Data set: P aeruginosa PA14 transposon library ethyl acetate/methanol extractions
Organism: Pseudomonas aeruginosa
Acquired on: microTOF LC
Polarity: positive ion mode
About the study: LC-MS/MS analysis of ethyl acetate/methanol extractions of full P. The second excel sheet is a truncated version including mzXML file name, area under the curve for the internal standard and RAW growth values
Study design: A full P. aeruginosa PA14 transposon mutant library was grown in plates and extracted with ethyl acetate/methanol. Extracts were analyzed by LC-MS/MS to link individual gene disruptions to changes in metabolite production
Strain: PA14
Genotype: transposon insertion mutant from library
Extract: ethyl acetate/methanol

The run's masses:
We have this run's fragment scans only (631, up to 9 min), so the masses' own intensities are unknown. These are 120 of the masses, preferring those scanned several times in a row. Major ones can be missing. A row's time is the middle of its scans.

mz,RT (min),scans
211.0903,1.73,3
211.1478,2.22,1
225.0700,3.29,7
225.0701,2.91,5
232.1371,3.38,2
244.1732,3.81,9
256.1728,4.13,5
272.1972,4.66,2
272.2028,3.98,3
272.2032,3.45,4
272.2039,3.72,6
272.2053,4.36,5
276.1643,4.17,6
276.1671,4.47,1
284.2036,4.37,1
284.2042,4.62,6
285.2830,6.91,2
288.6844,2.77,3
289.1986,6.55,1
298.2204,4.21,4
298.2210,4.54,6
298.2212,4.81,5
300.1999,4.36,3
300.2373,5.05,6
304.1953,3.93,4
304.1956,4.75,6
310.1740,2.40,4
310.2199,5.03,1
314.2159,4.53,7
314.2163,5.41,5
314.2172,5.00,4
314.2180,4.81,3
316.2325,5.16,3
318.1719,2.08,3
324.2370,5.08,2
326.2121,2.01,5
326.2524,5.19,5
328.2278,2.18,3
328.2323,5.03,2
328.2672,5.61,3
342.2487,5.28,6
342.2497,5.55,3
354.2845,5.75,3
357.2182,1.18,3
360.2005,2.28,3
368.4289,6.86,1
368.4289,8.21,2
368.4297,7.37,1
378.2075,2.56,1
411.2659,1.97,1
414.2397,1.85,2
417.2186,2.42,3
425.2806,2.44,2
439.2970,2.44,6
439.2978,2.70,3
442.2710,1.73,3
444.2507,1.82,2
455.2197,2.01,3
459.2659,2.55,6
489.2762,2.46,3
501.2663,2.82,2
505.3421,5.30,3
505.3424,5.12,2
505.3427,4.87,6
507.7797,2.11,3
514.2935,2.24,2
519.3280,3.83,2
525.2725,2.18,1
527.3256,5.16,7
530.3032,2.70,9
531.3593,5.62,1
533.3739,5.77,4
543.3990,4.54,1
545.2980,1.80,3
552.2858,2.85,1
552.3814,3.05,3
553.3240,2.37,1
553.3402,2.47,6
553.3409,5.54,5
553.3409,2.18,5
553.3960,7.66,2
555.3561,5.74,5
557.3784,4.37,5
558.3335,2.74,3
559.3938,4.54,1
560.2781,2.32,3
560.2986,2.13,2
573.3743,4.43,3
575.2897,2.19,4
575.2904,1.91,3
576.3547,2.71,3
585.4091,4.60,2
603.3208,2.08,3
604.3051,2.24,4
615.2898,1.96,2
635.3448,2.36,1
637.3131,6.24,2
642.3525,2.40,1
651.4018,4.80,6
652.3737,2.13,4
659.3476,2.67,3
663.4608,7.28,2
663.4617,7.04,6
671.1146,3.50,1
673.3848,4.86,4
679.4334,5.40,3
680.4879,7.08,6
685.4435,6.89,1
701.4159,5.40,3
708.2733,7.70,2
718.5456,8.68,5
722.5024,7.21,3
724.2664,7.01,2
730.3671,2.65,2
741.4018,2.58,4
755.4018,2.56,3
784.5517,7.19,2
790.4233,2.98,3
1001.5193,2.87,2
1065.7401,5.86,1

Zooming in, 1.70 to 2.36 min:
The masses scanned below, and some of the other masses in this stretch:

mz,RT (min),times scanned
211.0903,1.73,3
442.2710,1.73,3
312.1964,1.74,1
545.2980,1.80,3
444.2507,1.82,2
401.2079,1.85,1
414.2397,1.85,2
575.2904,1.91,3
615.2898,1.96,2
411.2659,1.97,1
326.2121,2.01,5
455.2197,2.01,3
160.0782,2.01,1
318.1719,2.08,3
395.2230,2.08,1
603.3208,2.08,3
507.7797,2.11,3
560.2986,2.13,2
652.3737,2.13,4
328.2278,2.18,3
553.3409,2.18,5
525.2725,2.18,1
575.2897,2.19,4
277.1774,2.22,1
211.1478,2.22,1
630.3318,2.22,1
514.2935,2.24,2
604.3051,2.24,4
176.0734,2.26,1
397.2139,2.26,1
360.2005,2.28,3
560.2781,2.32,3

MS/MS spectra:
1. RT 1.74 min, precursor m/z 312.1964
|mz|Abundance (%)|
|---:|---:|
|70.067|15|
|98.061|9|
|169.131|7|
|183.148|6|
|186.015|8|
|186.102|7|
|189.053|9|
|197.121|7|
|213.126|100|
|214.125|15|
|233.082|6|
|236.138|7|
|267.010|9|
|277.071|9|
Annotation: Best ion formula, uncertain: C20H26NO2+. This scan alone may not settle the call. Confidence 0.69.
Fragment ions: 214.125 = C14H16NO+ (C6H10O lost) | 213.126 = C15H17O+ (C5H9NO lost) | 98.061 = C5H8NO+ | 70.067 = C4H8N+

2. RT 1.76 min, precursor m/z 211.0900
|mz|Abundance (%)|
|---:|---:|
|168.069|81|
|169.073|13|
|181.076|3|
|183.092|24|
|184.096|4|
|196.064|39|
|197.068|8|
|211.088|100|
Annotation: [M+H]+ of C13H10N2O, probably Pyocyanin, C[n+]1c2ccccc2nc2c([O-])cccc21. Confidence 0.90.
Fragment ions: 211.088 = C13H11N2O+ precursor | 183.092 = C12H11N2+ (CO lost)
Possible structures for C13H10N2O [M+H]+ (probability): Pyocyanin, C[n+]1c2ccccc2nc2c([O-])cccc21: 0.90 | other: 0.10

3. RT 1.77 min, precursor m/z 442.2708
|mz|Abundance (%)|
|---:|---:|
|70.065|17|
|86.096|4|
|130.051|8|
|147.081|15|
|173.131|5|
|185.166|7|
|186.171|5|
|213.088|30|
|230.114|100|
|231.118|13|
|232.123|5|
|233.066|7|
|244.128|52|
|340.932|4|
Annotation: Likely formula C20H35N5O6 ([M+H]+, ion C20H36N5O6+). Confidence 0.83.
Fragment ions: 233.066 = C10H9N4O3+ | 230.114 = C9H16N3O4+ | 213.088 = C9H13N2O4+ | 186.171 = C8H20N5+ | 185.166 = C10H21N2O+ | 173.131 = C13H17+ | 147.081 = C10H11O+ | 130.051 = C5H8NO3+ | 86.096 = C5H12N+ | 70.065 = C4H8N+
Possible structures for C20H35N5O6 [M+H]+ (probability): CCC(C)C(N)C(=O)NC(C(=O)N1CCCC1C(=O)NC(CC(N)=O)C(=O)O)C(C)C (in silico): 0.06 | CC(C)CC(N)C(=O)NC(C(=O)N1CCCC1C(=O)NC(CC(N)=O)C(=O)O)C(C)C (in silico): 0.04 | other: 0.90

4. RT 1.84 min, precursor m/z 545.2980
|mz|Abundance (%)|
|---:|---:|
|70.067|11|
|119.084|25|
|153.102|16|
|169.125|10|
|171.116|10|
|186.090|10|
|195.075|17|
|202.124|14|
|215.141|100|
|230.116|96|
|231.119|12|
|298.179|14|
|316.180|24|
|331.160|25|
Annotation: Likely formula C23H40N6O9 ([M+H]+, ion C23H41N6O9+). This scan alone may not settle the call. Confidence 0.89.
Fragment ions: 316.180 = C9H26N5O7+ | 202.124 = C13H16NO+ | 171.116 = C13H15+ | 153.102 = C8H13N2O+ | 119.084 = C9H11+ | 70.067 = C4H8N+

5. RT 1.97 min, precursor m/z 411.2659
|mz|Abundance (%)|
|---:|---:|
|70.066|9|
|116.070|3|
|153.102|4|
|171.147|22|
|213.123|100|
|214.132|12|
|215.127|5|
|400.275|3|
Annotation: Likely CC(C)C(N)C(=O)NC(C(=O)N1CCCC1C(=O)N1CCCC1C(=O)O)C(C)C or a close isomer (C20H34N4O5, [M+H]+). Confidence 0.73. Likely class: Polypeptides.
Fragment ions: 213.123 = C10H17N2O3+ (C10H18N2O2 lost) | 171.147 = C9H19N2O+ | 153.102 = C8H13N2O+ | 70.066 = C4H8N+

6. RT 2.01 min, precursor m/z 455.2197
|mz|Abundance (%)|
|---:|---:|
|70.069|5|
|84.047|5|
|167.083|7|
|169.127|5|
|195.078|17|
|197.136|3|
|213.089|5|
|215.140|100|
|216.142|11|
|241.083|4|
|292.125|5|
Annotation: Likely formula C20H30N4O8 ([M+H]+, ion C20H31N4O8+). This scan alone may not settle the call. Confidence 0.71.
Fragment ions: 215.140 = C10H19N2O3+ | 195.078 = C9H11N2O3+ | 167.083 = C8H11N2O2+
Possible structures for C20H30N4O8 [M+H]+ (probability): CC(C)C(NC(=O)C1CCCN1C(=O)C(CCC(=O)O)NC(=O)C1CCC(=O)N1)C(=O)O (in silico): 0.11 | other: 0.89

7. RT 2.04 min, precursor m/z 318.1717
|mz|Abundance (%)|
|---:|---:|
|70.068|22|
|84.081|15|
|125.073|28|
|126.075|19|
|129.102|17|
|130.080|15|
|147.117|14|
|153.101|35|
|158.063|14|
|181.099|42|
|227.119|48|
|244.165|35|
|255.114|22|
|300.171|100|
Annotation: Best ion formula, uncertain: C18H24NO4+. This scan alone may not settle the call. Some main peaks are unassigned, so the spectrum may be mixed.

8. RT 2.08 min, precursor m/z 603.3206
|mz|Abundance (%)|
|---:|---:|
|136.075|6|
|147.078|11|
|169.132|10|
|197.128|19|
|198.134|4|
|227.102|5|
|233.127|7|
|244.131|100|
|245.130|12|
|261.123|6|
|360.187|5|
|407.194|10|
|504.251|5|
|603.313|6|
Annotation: Likely CC(C)C(N)C(=O)N1CCCC1C(=O)NC(Cc1ccc(O)cc1)C(=O)N1CCCC1C(=O)NC(CCC(N)=O)C(=O)O or a close isomer (C29H42N6O8, [M+H]+). Confidence 0.78. Likely class: Polypeptides.
Fragment ions: 603.313 = C29H43N6O8+ precursor | 504.251 = C24H34N5O7+ (C5H9NO lost) | 360.187 = C14H26N5O6+ | 261.123 = C14H17N2O3+ | 197.128 = C10H17N2O2+ | 136.075 = C8H10NO+

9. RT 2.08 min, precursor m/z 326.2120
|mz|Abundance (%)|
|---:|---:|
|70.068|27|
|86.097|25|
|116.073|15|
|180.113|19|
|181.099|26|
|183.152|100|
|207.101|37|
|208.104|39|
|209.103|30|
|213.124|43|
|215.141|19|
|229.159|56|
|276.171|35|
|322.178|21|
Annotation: Best ion formula, uncertain: C16H28N3O4+. This scan alone may not settle the call. Confidence 0.70.
Fragment ions: 276.171 = C15H22N3O2+ | 213.124 = C10H17N2O3+ (C6H11NO lost) | 207.101 = C12H15O3+ (C4H13N3O lost) | 180.113 = C9H14N3O+ (C7H14O3 lost) | 86.097 = C5H12N+
Possible structures for C16H27N3O4 [M+H]+ (probability): Ile-Pro-Pro, CCC(C)C(N)C(=O)N1CCCC1C(=O)N1CCCC1C(=O)O: 0.24 | Leu-Pro-Pro, CC(C)CC(N)C(=O)N1CCCC1C(=O)N1CCCC1C(=O)O: 0.19 | other: 0.57

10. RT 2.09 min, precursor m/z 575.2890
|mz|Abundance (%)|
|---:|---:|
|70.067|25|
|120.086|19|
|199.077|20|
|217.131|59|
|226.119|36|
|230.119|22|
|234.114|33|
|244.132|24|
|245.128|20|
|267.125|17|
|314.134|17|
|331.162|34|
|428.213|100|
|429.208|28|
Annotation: [M+H]+ of C27H38N6O8; a weak lead is NC(=O)CCC(NC(=O)C1CCCN1C(=O)C1CCCN1C(=O)C(N)Cc1ccccc1)C(=O)NC(CO)C(=O)O or something close to it. Confidence 0.66. Likely class: Polypeptides. This scan alone may not settle the call.
Fragment ions: 245.128 = C14H17N2O2+ | 234.114 = C13H16NO3+ | 230.119 = C14H16NO2+ | 226.119 = C10H16N3O3+ | 70.067 = C4H8N+

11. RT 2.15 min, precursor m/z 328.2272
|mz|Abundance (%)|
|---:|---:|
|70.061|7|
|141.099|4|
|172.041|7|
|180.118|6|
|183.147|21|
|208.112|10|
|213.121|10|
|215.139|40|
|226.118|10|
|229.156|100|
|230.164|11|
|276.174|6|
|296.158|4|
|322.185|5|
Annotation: Best ion formula, uncertain: C16H30N3O4+. This scan alone may not settle the call. Confidence 0.80.
Fragment ions: 230.164 = C14H20N3+ | 229.156 = C11H21N2O3+ (C5H9NO lost) | 226.118 = C10H16N3O3+ (C6H14O lost) | 215.139 = C10H19N2O3+ (C6H11NO lost) | 213.121 = C10H17N2O3+ (C6H13NO lost) | 183.147 = C10H19N2O+ (C6H11NO3 lost) | 172.041 = C10H6NO2+
Possible structures for C16H29N3O4 [M+H]+ (probability): CCC(C)C(NC(=O)C1CCCN1C(=O)C(N)C(C)C)C(=O)O: 0.14 | Ile-Pro-Val, CCC(C)C(N)C(=O)N1CCCC1C(=O)NC(C(=O)O)C(C)C: 0.11 | Diprotin B, CC(C)CC(NC(=O)C1CCCN1C(=O)C(N)C(C)C)C(=O)O: 0.09 | other: 0.66

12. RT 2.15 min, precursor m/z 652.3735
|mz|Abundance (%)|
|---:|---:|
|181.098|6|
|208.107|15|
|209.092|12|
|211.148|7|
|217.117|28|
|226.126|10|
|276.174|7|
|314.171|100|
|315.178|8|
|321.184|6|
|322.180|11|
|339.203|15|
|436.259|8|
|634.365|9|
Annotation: Likely formula C30H49N7O9 ([M+H]+, ion C30H50N7O9+). Confidence 0.83. Likely class: Polypeptides. This scan alone may not settle the call.
Fragment ions: 211.148 = C16H19+ | 209.092 = C10H13N2O3+ | 181.098 = C9H13N2O2+
Possible structures for C30H49N7O9 [M+H]+ (probability): CC(C)CC(NC(=O)C1CCCN1C(=O)C(N)CCC(N)=O)C(=O)N1CCCC1C(=O)N1CCCC1C(=O)NC(C(=O)O)C(C)O (in silico): 0.11 | other: 0.89

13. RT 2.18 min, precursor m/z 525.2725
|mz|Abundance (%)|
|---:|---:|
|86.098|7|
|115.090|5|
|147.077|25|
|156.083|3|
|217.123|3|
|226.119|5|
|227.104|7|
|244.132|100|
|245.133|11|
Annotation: Best ion formula, uncertain: C23H37N6O8+. This scan alone may not settle the call. Confidence 0.76.
Fragment ions: 226.119 = C10H16N3O3+ | 147.077 = C5H11N2O3+ | 86.098 = C5H12N+

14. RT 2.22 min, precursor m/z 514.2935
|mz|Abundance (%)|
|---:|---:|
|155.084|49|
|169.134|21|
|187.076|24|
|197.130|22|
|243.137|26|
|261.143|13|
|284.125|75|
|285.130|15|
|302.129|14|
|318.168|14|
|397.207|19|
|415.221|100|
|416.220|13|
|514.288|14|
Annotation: Likely formula C23H39N5O8 ([M+H]+, ion C23H40N5O8+). This scan alone may not settle the call. Confidence 0.79.
Fragment ions: 514.288 = C23H40N5O8+ precursor | 416.220 = C22H30N3O5+ | 397.207 = C18H29N4O6+ (C5H11NO2 lost) | 302.129 = C7H20N5O8+ | 284.125 = C12H18N3O5+ | 261.143 = C11H21N2O5+ | 243.137 = C16H19O2+ | 187.076 = C12H11O2+ | 169.134 = C9H17N2O+ | 155.084 = C12H11+

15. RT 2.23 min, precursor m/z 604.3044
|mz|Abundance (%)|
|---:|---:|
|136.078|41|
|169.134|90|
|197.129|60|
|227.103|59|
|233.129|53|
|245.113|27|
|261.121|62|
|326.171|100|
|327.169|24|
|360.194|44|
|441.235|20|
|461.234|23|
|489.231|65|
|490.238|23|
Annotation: [M+H]+ of C29H41N5O9; a weak lead is beta-casochemotide-1, CC(C)C(NC(=O)C1CCCN1C(=O)C(N)Cc1ccc(O)cc1)C(=O)NC(CCC(=O)O)C(=O)N1CCCC1C(=O)O or something close to it. Confidence 0.51. Likely class: Polypeptides. This scan alone may not settle the call.
Fragment ions: 489.231 = C24H33N4O7+ (C5H9NO2 lost) | 461.234 = C23H33N4O6+ (C6H9NO3 lost) | 245.113 = C10H17N2O5+ | 233.129 = C13H17N2O2+ | 227.103 = C10H15N2O4+ | 197.129 = C10H17N2O2+ | 169.134 = C9H17N2O+
Possible structures for C29H41N5O9 [M+H]+ (probability): beta-casochemotide-1, CC(C)C(NC(=O)C1CCCN1C(=O)C(N)Cc1ccc(O)cc1)C(=O)NC(CCC(=O)O)C(=O)N1CCCC1C(=O)O: 0.37 | other: 0.63

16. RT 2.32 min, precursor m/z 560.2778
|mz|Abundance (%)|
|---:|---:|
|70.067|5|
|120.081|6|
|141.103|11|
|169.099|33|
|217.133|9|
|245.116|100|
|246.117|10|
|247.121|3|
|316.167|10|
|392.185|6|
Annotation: Likely CC(N)C(=O)N1CCCC1C(=O)NC(Cc1ccccc1)C(=O)N1CCCC1C(=O)NC(CCC(=O)O)C(=O)O or a close isomer (C27H37N5O8, [M+H]+). Confidence 0.77. Likely class: Polypeptides.
Fragment ions: 245.116 = C15H17O3+ | 217.133 = C13H17N2O+ | 169.099 = C8H13N2O2+ | 141.103 = C7H13N2O+ | 120.081 = C8H10N+ | 70.067 = C4H8N+

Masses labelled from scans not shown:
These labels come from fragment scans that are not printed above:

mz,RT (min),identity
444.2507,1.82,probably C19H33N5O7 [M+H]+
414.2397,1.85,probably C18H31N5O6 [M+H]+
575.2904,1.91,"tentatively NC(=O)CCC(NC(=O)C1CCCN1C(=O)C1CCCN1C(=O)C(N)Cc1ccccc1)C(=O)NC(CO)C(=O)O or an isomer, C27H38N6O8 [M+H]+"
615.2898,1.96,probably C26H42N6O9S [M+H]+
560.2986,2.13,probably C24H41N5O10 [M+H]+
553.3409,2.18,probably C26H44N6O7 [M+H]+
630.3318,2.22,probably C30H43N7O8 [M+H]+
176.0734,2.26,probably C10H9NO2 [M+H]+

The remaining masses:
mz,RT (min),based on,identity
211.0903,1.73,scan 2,"likely Pyocyanin, C13H10N2O [M+H]+"
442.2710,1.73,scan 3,probably C20H35N5O6 [M+H]+
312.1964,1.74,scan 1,tentatively C20H26NO2+
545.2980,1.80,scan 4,probably C23H40N6O9 [M+H]+
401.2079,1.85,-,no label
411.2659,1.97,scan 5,"likely CC(C)C(N)C(=O)NC(C(=O)N1CCCC1C(=O)N1CCCC1C(=O)O)C(C)C or an isomer, C20H34N4O5 [M+H]+"
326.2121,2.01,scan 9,tentatively C16H28N3O4+
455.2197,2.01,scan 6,probably C20H30N4O8 [M+H]+
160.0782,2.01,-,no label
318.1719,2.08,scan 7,tentatively C18H24NO4+ (the spectrum may be mixed)
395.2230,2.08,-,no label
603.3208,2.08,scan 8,"likely CC(C)C(N)C(=O)N1CCCC1C(=O)NC(Cc1ccc(O)cc1)C(=O)N1CCCC1C(=O)NC(CCC(N)=O)C(=O)O or an isomer, C29H42N6O8 [M+H]+"
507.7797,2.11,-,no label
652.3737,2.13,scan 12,probably C30H49N7O9 [M+H]+
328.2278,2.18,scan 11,tentatively C16H30N3O4+
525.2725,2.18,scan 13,tentatively C23H37N6O8+
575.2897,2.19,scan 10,"tentatively NC(=O)CCC(NC(=O)C1CCCN1C(=O)C1CCCN1C(=O)C(N)Cc1ccccc1)C(=O)NC(CO)C(=O)O or an isomer, C27H38N6O8 [M+H]+"
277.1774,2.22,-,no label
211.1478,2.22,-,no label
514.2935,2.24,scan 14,probably C23H39N5O8 [M+H]+
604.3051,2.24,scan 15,"tentatively beta-casochemotide-1 or an isomer, C29H41N5O9 [M+H]+"
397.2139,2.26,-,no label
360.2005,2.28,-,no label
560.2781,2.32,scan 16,"likely CC(N)C(=O)N1CCCC1C(=O)NC(Cc1ccccc1)C(=O)N1CCCC1C(=O)NC(CCC(=O)O)C(=O)O or an isomer, C27H37N5O8 [M+H]+"